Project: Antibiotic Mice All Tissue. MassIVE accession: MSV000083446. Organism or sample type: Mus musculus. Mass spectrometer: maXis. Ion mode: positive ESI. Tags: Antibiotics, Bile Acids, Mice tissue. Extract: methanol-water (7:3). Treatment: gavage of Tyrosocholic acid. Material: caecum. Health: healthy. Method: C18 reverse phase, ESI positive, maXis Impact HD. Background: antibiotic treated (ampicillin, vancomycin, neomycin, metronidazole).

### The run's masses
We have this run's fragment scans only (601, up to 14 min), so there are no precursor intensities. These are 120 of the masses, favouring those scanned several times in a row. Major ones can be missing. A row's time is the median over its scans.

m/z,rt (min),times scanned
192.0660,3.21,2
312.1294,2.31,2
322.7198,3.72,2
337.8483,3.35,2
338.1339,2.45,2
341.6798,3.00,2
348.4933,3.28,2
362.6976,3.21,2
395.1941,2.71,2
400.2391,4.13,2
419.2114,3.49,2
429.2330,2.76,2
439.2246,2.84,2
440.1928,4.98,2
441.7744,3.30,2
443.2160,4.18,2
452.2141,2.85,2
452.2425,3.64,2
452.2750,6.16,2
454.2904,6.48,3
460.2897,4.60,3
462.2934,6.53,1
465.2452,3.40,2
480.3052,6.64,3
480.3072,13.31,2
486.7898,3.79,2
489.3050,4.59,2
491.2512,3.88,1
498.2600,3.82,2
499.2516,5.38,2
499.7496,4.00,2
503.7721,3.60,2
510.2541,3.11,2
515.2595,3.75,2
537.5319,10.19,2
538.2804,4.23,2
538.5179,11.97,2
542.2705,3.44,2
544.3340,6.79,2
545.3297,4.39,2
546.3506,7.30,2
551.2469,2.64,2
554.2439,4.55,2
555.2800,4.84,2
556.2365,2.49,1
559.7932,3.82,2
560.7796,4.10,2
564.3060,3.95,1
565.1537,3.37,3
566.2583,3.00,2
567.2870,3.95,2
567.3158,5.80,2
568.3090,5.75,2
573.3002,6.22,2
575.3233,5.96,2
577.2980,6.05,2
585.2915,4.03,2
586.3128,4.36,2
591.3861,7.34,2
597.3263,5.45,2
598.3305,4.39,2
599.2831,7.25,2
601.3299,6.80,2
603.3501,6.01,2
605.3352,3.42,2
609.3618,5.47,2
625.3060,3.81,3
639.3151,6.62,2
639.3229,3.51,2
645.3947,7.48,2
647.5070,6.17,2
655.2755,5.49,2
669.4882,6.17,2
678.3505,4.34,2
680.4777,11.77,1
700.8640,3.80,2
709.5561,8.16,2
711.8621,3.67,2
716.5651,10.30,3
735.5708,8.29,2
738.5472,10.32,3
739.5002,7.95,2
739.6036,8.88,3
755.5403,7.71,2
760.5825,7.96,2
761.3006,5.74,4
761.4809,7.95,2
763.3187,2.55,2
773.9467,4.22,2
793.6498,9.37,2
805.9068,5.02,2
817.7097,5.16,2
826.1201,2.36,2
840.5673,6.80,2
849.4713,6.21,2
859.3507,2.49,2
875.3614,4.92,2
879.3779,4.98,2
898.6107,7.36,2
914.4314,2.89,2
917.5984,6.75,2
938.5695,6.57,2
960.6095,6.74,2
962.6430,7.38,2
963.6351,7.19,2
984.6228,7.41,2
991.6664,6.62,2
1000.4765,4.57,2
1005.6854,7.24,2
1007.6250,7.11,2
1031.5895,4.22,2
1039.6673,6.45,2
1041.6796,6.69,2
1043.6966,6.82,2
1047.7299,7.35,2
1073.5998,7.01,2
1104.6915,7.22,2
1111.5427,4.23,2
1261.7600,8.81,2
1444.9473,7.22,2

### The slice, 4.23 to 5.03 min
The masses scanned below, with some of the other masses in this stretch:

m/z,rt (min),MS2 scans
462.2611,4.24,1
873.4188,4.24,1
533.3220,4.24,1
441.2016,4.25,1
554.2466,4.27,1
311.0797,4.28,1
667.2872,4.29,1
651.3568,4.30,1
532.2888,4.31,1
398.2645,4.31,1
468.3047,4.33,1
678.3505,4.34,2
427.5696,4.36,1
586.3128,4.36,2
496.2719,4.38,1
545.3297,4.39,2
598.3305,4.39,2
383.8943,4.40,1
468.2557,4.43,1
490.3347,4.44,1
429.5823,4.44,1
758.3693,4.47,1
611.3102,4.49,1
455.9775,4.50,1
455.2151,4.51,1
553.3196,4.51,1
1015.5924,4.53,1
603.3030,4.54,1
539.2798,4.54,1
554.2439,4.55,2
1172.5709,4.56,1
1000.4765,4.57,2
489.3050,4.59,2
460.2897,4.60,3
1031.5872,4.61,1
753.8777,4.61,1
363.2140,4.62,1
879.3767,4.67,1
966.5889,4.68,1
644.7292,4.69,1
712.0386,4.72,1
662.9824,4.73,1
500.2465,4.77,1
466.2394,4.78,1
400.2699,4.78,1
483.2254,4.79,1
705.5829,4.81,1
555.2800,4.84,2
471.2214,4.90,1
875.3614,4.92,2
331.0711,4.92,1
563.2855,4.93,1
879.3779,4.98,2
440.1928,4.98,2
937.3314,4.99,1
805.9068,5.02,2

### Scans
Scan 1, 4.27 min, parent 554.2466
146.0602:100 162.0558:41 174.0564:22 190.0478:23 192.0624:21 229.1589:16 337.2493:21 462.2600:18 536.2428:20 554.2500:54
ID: No annotation.

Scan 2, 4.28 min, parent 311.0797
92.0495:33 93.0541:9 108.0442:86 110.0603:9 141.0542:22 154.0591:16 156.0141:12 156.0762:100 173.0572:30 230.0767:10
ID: Tentative: Sulfadimethoxine (C12H14N4O4S, [M+H]+), O=S(=O)(Nc1cc(OC)nc(OC)n1)c1ccc(N)cc1, or a close isomer. Ambiguous: Sulfadoxine (COc1ncnc(NS(=O)(=O)c2ccc(N)cc2)c1OC) fits too.
Annotated peaks: 92.0495 = C6H6N+; 108.0442 = C6H6NO+; 141.0542 = C7H9O3+; 156.0762 = C6H10N3O2+; 173.0572 = C9H7N3O+•

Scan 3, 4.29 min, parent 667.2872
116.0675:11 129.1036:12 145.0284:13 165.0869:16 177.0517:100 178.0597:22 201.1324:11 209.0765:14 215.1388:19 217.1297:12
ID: Best ion formula, uncertain: C35H43N2O11+. This scan alone may not settle the call.

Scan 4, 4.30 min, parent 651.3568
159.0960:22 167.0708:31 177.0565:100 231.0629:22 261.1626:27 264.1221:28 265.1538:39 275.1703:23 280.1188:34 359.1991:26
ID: Ion C32H51N4O10+, likely [M+H]+ of C32H50N4O10; structure open. This scan alone may not settle the call. Estimated probability 0.81.
Annotated peaks: 167.0708 = C9H11O3+; 177.0565 = C13H7N+•; 261.1626 = C20H21+; 264.1221 = C14H18NO4+; 265.1538 = C14H21N2O3+; 275.1703 = C11H23N4O4+; 280.1188 = C14H18NO5+; 359.1991 = C13H31N2O9+
Chance of each structure for C32H50N4O10 [M+H]+: CC(C)CC(NC(=O)C(Cc1ccccc1)NCC(=O)C(O)C(O)C(O)CO)C(=O)NC(CC(C)C)C(=O)N1CCCC1C(=O)O (in silico): 0.13; something else: 0.87

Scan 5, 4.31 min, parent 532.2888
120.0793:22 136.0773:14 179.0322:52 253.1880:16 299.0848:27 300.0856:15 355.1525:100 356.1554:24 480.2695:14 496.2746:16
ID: Best ion formula, uncertain: C26H46NO8S+. This scan alone may not settle the call.

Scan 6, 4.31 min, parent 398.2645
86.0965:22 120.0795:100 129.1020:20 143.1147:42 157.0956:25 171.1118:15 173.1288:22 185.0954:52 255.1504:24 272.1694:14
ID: Best ion formula, uncertain: C21H32N7O+. Estimated probability 0.70.
Annotated peaks: 86.0965 = C5H12N+; 129.1020 = C6H13N2O+; 185.0954 = C13H13O+; 255.1504 = C16H19N2O+
Chance of each structure for C21H31N7O [M+H]+: CCC(Nc1nc(NCc2cnc(C)cc2C)c2ncn(C(C)C)c2n1)C(C)O: 0.47; something else: 0.53

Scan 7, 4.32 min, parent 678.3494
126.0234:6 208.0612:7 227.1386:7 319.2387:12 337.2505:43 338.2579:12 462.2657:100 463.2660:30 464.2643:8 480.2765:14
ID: Ion C32H56NO12S+, likely [M+H]+ of C32H55NO12S; structure open. Estimated probability 0.95.
Annotated peaks: 208.0612 = C10H10NO4+; 319.2387 = C24H31+; 337.2505 = C24H33O+; 338.2579 = C24H34O+•; 462.2657 = C22H40NO9+; 463.2660 = C26H39O7+
Chance of each structure for C32H55NO12S [M+H]+: CC(CCC(=O)NCCS(=O)(=O)O)C1CCC2C3C(O)CC4CC(OC5OC(CO)C(O)C(O)C5O)CCC4(C)C3CC(O)C12C: 0.43; something else: 0.57

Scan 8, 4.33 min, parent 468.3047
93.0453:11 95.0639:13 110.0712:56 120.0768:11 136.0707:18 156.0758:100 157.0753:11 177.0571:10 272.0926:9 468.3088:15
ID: Ion C24H42N3O6+, likely [M+H]+ of C24H41N3O6; structure open. This scan alone may not settle the call. Estimated probability 0.71.
Annotated peaks: 93.0453 = C5H5N2+; 110.0712 = C5H8N3+; 136.0707 = C3H10N3O3+; 156.0758 = C6H10N3O2+; 157.0753 = C10H9N2+; 468.3088 = C24H42N3O6+ (precursor)

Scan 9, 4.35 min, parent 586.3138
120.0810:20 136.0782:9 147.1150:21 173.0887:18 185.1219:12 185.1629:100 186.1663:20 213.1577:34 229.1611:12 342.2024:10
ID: No confident match or formula.

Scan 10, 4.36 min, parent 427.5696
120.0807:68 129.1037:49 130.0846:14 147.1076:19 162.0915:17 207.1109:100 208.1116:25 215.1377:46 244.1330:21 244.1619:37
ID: Unassigned.

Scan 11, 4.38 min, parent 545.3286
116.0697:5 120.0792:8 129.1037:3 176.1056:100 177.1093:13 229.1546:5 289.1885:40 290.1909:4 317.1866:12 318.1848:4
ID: Ion C29H45N4O6+, likely [M+H]+ of C29H44N4O6; structure open. Estimated probability 0.76.
Annotated peaks: 116.0697 = C5H10NO2+; 176.1056 = C11H14NO+; 229.1546 = C11H21N2O3+; 289.1885 = C17H25N2O2+; 317.1866 = C18H25N2O3+

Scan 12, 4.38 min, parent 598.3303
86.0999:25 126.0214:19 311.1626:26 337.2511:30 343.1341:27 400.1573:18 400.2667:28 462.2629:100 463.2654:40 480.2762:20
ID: No annotation.

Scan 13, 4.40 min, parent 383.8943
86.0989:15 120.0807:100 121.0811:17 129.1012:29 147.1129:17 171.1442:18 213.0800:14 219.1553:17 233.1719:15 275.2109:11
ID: Unknown.

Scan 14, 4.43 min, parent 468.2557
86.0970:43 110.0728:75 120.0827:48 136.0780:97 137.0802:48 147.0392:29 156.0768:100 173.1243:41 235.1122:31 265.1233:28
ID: Small ions: 86.0970 C5H12N+.

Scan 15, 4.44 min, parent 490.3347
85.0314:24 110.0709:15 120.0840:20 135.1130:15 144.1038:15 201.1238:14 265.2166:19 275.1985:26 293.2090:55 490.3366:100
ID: No annotation.

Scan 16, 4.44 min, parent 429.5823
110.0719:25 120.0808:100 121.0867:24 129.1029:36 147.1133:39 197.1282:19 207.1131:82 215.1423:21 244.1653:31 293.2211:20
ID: Small ions: 129.1029 C6H13N2O+.

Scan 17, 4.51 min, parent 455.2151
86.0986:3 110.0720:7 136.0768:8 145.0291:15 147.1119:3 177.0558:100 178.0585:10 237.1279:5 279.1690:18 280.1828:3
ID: Ion C25H31N2O6+, likely [M+H]+ of C25H30N2O6; structure open. Estimated probability 0.96.
Annotated peaks: 145.0291 = C9H5O2+; 177.0558 = C13H7N+•; 237.1279 = C17H17O+; 279.1690 = C15H23N2O3+
Chance of each structure for C25H30N2O6 [M+H]+: COc1cc(C=CC(=O)NCCCCCNC(=O)C=Cc2ccc(O)c(OC)c2)ccc1O (in silico): 0.21; something else: 0.79

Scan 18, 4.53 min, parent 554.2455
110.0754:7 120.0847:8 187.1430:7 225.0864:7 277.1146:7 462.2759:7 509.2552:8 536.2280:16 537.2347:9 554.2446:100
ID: No confident match or formula.

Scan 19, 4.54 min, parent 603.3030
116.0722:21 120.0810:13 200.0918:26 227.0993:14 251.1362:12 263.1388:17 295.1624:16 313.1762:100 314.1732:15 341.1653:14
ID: Ion C30H43N4O9+, likely [M+H]+ of C30H42N4O9; structure open. Estimated probability 0.87.
Annotated peaks: 200.0918 = C9H14NO4+; 263.1388 = C14H19N2O3+; 313.1762 = C15H25N2O5+; 314.1732 = C19H24NO3+; 341.1653 = C11H25N4O8+

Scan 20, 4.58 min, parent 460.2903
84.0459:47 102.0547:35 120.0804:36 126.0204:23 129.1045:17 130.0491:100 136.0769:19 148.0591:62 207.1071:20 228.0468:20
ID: Best ion formula, uncertain: C23H42NO8+. This scan alone may not settle the call.

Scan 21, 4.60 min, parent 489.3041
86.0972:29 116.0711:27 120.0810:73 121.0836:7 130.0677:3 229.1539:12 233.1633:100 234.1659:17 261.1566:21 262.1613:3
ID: The ion is C26H41N4O5+. Estimated probability 1.00.
Annotated peaks: 86.0972 = C5H12N+; 116.0711 = C5H10NO2+; 229.1539 = C11H21N2O3+; 233.1633 = C14H21N2O+

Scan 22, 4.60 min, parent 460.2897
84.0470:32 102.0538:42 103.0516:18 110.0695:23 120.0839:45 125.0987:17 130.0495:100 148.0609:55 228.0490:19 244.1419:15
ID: Best ion formula, uncertain: C23H42NO8+. This scan alone may not settle the call. Estimated probability 0.76.
Annotated peaks: 102.0538 = C4H8NO2+; 130.0495 = C5H8NO3+; 148.0609 = C5H10NO4+; 228.0490 = C9H10NO6+

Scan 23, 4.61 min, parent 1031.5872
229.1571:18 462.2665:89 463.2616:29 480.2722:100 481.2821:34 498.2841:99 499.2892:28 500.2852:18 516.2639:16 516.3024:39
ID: The ion is C52H91N2O14S2+. Estimated probability 1.00.
Annotated peaks: 229.1571 = C16H21O+

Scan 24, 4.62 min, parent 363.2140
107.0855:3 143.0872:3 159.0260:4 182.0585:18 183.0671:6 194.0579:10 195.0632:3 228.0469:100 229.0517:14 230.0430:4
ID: Best ion formula, uncertain: C21H31O5+. This scan alone may not settle the call. Much of the strong signal is not assigned to this ion.

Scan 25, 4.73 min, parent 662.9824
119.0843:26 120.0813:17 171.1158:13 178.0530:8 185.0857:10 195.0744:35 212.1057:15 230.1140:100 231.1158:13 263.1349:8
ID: Unassigned.

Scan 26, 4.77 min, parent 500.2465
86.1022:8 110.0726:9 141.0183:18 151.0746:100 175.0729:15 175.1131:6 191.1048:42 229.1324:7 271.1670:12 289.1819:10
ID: Ion C24H38NO10+, likely [M+NH4]+ of C24H34O10; structure open. This scan alone may not settle the call. Estimated probability 0.92.
Annotated peaks: 141.0183 = C6H5O4+; 151.0746 = C9H11O2+; 191.1048 = C12H15O2+; 271.1670 = C18H23O2+

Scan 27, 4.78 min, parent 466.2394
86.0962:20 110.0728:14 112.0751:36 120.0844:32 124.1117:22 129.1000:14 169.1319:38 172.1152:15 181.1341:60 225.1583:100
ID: Ion C23H36N3O5S+, likely [M+H]+ of C23H35N3O5S; structure open. Estimated probability 0.86.
Annotated peaks: 86.0962 = C5H12N+; 112.0751 = C6H10NO+; 124.1117 = C8H14N+; 169.1319 = C9H17N2O+; 172.1152 = C9H18NS+; 181.1341 = C10H17N2O+; 225.1583 = C12H21N2O2+

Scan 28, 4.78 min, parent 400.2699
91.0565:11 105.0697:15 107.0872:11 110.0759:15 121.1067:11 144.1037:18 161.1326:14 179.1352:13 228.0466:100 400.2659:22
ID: Best ion formula, uncertain: C21H38NO6+. This scan alone may not settle the call. Much of the strong signal is not assigned to this ion.

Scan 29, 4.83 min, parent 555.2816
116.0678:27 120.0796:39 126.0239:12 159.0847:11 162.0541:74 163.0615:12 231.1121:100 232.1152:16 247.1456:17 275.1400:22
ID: Ion C29H39N4O7+, likely [M+H]+ of C29H38N4O7; structure open. Estimated probability 0.80.
Annotated peaks: 162.0541 = C9H8NO2+; 163.0615 = C7H7N4O+; 231.1121 = C13H15N2O2+; 247.1456 = C19H19+
Chance of each structure for C29H38N4O7 [M+H]+: CC(C)CC(N)C(=O)NC(C(=O)NC(Cc1ccccc1)C(=O)N1CCCC1C(=O)O)C(O)c1ccc(O)cc1 (in silico): 0.14; CC(C)CC(NC(=O)C(N)C(O)c1ccc(O)cc1)C(=O)NC(Cc1ccccc1)C(=O)N1CCCC1C(=O)O (in silico): 0.03; something else: 0.83

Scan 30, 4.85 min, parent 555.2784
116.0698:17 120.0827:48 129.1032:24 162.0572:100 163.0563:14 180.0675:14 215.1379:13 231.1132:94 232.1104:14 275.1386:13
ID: Ion C29H39N4O7+, likely [M+H]+ of C29H38N4O7; structure open. This scan alone may not settle the call. Estimated probability 0.81.
Annotated peaks: 116.0698 = C5H10NO2+; 180.0675 = C12H8N2+•; 215.1379 = C10H19N2O3+; 231.1132 = C13H15N2O2+; 232.1104 = C17H14N+; 275.1386 = C15H19N2O3+
Chance of each structure for C29H38N4O7 [M+H]+: CC(C)CC(N)C(=O)NC(C(=O)NC(Cc1ccccc1)C(=O)N1CCCC1C(=O)O)C(O)c1ccc(O)cc1 (in silico): 0.11; something else: 0.89

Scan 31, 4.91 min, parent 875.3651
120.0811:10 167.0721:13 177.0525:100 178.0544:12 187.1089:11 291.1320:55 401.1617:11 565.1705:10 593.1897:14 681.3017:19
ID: Not annotated.

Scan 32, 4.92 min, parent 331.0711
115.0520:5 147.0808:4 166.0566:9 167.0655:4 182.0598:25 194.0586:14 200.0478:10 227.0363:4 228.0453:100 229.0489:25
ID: Best ion formula, uncertain: C16H15N2O4S+. Estimated probability 0.64.
Annotated peaks: 182.0598 = C12H8NO+; 194.0586 = C13H8NO+

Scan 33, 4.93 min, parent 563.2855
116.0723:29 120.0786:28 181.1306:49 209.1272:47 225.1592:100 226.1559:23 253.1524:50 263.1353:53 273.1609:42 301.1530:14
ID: Best ion formula, uncertain: C28H43N4O6S+. Estimated probability 0.53.
Annotated peaks: 209.1272 = C11H17N2O2+; 225.1592 = C12H21N2O2+; 253.1524 = C13H21N2O3+; 263.1353 = C9H19N4O5+

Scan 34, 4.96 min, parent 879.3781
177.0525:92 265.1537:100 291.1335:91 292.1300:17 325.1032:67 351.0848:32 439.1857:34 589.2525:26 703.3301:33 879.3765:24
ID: Ion C48H55N4O12+, likely [M+H]+ of C48H54N4O12; structure open. Estimated probability 0.82.
Annotated peaks: 177.0525 = C8H7N3O2+•; 265.1537 = C14H21N2O3+; 291.1335 = C15H19N2O4+; 325.1032 = C14H17N2O7+; 879.3765 = C48H55N4O12+ (precursor)
Chance of each structure for C48H54N4O12 [M+H]+: COc1cc(C=CC(=O)NCCCCNC(=O)C=Cc2cc(OC)c3c(c2)C(C(=O)NCCCCNC(=O)C=Cc2ccc(O)c(OC)c2)C(c2ccc(O)c(OC)c2)O3)ccc1O (in silico): 0.12; something else: 0.88

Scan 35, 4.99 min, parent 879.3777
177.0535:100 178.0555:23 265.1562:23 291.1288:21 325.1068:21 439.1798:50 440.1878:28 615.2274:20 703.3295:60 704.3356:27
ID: Best ion formula, uncertain: C48H55N4O12+. Estimated probability 0.63.
Annotated peaks: 177.0535 = C10H9O3+; 291.1288 = C10H19N4O6+

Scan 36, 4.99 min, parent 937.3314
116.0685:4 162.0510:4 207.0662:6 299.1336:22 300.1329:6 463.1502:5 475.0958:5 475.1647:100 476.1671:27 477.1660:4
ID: [M+H]+ of C45H52N4O18; a weak lead is Bilirubin diglucuronide, C=CC1=C(C)C(=Cc2[nH]c(Cc3[nH]c(C=C4NC(=O)C(C)=C4C=C)c(C)c3CCC(=O)OC3OC(C(=O)O)C(O)C(O)C3O)c(CCC(=O)OC3OC(C(=O)O)C(O)C(O)C3O)c2C)NC1=O or something close to it. Estimated probability 0.50.
Annotated peaks: 207.0662 = C12H7N4+; 300.1329 = C16H18N3O3+
Chance of each structure for C45H52N4O18 [M+H]+: Bilirubin diglucuronide, C=CC1=C(C)C(=Cc2[nH]c(Cc3[nH]c(C=C4NC(=O)C(C)=C4C=C)c(C)c3CCC(=O)OC3OC(C(=O)O)C(O)C(O)C3O)c(CCC(=O)OC3OC(C(=O)O)C(O)C(O)C3O)c2C)NC1=O: 0.34; C=CC1=C(C)C(=Cc2[nH]c(Cc3[nH]c(C=C4NC(=O)C(C)=C4C=C)c(C)c3CCC(=O)OC3C(O)C(O)OC(C(=O)O)C3O)c(CCC(=O)OC3C(O)C(O)OC(C(=O)O)C3O)c2C)NC1=O: 0.04; something else: 0.62

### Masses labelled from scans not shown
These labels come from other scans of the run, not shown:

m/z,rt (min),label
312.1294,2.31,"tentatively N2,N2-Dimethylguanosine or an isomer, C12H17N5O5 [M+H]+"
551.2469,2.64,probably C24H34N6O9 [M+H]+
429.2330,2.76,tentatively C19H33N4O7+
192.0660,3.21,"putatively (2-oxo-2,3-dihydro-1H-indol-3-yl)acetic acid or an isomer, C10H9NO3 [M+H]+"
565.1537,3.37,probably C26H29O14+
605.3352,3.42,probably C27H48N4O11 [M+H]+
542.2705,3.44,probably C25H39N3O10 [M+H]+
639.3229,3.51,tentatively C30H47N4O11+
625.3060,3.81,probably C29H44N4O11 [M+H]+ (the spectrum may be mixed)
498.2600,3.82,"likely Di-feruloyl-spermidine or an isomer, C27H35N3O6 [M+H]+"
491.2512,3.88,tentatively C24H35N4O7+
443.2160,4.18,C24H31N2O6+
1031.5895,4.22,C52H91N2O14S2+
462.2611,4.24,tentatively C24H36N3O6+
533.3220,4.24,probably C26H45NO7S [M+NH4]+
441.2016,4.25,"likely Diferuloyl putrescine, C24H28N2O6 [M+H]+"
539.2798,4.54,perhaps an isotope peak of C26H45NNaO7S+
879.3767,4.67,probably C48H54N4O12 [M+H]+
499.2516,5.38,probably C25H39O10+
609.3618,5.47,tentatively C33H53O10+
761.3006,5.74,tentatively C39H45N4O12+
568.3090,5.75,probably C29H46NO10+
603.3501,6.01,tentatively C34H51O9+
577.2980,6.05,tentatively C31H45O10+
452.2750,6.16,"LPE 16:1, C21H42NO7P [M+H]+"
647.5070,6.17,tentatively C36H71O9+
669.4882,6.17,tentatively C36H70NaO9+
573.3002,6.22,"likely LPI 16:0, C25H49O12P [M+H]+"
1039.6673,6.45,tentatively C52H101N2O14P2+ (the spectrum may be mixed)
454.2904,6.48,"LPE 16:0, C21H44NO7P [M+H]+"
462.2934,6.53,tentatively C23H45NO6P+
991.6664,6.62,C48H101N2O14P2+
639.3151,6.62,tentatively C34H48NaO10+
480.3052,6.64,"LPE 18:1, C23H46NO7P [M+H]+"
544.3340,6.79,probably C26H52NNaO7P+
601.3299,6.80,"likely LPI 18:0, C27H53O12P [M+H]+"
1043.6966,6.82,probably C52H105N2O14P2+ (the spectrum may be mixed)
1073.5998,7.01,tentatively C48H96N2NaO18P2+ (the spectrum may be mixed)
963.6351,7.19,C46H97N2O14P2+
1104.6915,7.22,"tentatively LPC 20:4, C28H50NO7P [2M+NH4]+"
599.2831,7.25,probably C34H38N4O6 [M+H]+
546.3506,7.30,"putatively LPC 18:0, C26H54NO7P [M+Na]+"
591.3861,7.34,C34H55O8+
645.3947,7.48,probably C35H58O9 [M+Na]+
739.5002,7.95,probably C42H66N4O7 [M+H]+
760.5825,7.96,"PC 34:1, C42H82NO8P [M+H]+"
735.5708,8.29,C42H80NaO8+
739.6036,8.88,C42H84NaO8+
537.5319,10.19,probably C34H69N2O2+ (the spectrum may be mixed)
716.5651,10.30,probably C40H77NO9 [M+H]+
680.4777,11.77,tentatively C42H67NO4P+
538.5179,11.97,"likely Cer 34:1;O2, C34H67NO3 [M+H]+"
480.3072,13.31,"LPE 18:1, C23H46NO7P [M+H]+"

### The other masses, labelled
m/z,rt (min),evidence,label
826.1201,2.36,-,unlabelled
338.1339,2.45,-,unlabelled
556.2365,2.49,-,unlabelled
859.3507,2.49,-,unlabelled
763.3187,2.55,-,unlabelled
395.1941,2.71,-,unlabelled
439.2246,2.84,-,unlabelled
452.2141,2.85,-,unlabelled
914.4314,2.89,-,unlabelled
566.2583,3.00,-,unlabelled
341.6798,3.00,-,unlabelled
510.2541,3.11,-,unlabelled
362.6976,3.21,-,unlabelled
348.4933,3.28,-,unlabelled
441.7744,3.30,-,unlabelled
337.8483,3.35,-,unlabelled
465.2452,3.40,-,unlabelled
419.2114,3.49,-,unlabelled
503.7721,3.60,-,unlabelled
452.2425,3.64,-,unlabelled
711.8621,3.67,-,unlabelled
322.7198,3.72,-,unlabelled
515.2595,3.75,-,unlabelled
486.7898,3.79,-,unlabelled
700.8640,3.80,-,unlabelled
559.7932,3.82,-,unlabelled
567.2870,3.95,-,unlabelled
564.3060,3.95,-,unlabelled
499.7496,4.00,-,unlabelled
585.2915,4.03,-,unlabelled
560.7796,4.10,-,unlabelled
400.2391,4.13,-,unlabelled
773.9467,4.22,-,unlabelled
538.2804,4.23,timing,probably [M+Na]+ of the molecule that gives 533.3220 (C26H45NO7S)
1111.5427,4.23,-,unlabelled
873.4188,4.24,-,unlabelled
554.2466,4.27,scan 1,unlabelled
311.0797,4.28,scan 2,"tentatively Sulfadimethoxine or an isomer, C12H14N4O4S [M+H]+, often an added standard"
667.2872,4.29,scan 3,tentatively C35H43N2O11+
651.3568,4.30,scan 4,probably C32H50N4O10 [M+H]+
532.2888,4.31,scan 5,tentatively C26H46NO8S+
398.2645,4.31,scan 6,tentatively C21H32N7O+
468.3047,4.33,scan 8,probably C24H41N3O6 [M+H]+
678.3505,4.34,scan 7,probably C32H55NO12S [M+H]+
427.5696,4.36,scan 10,unlabelled
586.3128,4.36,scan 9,unlabelled
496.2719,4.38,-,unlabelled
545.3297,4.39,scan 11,probably C29H44N4O6 [M+H]+
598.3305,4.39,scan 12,unlabelled
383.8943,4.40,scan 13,unlabelled
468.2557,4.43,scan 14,unlabelled
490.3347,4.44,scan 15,unlabelled
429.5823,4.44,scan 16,unlabelled
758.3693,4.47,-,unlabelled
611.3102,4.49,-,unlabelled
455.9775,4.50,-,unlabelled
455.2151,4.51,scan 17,probably C25H30N2O6 [M+H]+
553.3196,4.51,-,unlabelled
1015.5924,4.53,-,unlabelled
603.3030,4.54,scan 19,probably C30H42N4O9 [M+H]+
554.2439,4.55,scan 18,unlabelled
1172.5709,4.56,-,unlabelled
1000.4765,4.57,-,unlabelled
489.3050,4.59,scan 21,C26H41N4O5+
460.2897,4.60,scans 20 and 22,tentatively C23H42NO8+
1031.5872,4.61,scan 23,C52H91N2O14S2+
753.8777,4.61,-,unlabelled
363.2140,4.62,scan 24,tentatively C21H31O5+ (the spectrum may be mixed)
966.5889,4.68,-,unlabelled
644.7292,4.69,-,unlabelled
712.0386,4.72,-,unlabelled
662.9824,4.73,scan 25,unlabelled
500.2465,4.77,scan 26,probably C24H34O10 [M+NH4]+
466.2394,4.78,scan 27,probably C23H35N3O5S [M+H]+
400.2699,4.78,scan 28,tentatively C21H38NO6+ (the spectrum may be mixed)
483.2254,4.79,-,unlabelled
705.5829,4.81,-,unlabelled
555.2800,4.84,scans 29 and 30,probably C29H38N4O7 [M+H]+
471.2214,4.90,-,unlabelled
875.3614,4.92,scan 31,unlabelled
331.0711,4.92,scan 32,tentatively C16H15N2O4S+
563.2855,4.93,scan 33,tentatively C28H43N4O6S+
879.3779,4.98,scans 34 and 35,probably C48H54N4O12 [M+H]+
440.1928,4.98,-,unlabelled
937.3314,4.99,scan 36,"tentatively Bilirubin diglucuronide or an isomer, C45H52N4O18 [M+H]+"
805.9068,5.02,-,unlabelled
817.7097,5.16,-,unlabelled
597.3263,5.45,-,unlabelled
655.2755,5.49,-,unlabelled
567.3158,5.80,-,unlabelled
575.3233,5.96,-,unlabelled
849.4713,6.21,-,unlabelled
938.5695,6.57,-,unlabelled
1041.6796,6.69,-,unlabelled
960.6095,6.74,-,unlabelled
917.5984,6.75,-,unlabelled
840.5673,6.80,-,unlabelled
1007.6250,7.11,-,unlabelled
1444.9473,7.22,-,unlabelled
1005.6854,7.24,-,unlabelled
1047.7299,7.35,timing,probably [2M+H]+ of the molecule that gives 546.3506 (putatively LPC 18:0)
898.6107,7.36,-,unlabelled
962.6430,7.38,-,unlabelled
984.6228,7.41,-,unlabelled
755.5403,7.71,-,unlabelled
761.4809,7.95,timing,probably [M+Na]+ of the molecule that gives 739.5002 (C42H66N4O7)
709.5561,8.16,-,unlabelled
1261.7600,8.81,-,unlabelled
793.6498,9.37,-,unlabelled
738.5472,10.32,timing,probably [M+Na]+ of the molecule that gives 716.5651 (C40H77NO9)

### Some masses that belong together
- At 4.24 min, 2 masses probably come from one molecule, C26H45NO7S: 533.3220 [M+NH4]+ and 538.2804 [M+Na]+.
- At 7.30 min, 2 masses probably come from one molecule, putatively LPC 18:0 (C26H54NO7P): 546.3506 [M+Na]+ and 1047.7299 [2M+H]+.
- At 7.95 min, 2 masses probably come from one molecule, C42H66N4O7: 739.5002 [M+H]+ and 761.4809 [M+Na]+.
- At 10.30 min, 2 masses probably come from one molecule, C40H77NO9: 716.5651 [M+H]+ and 738.5472 [M+Na]+.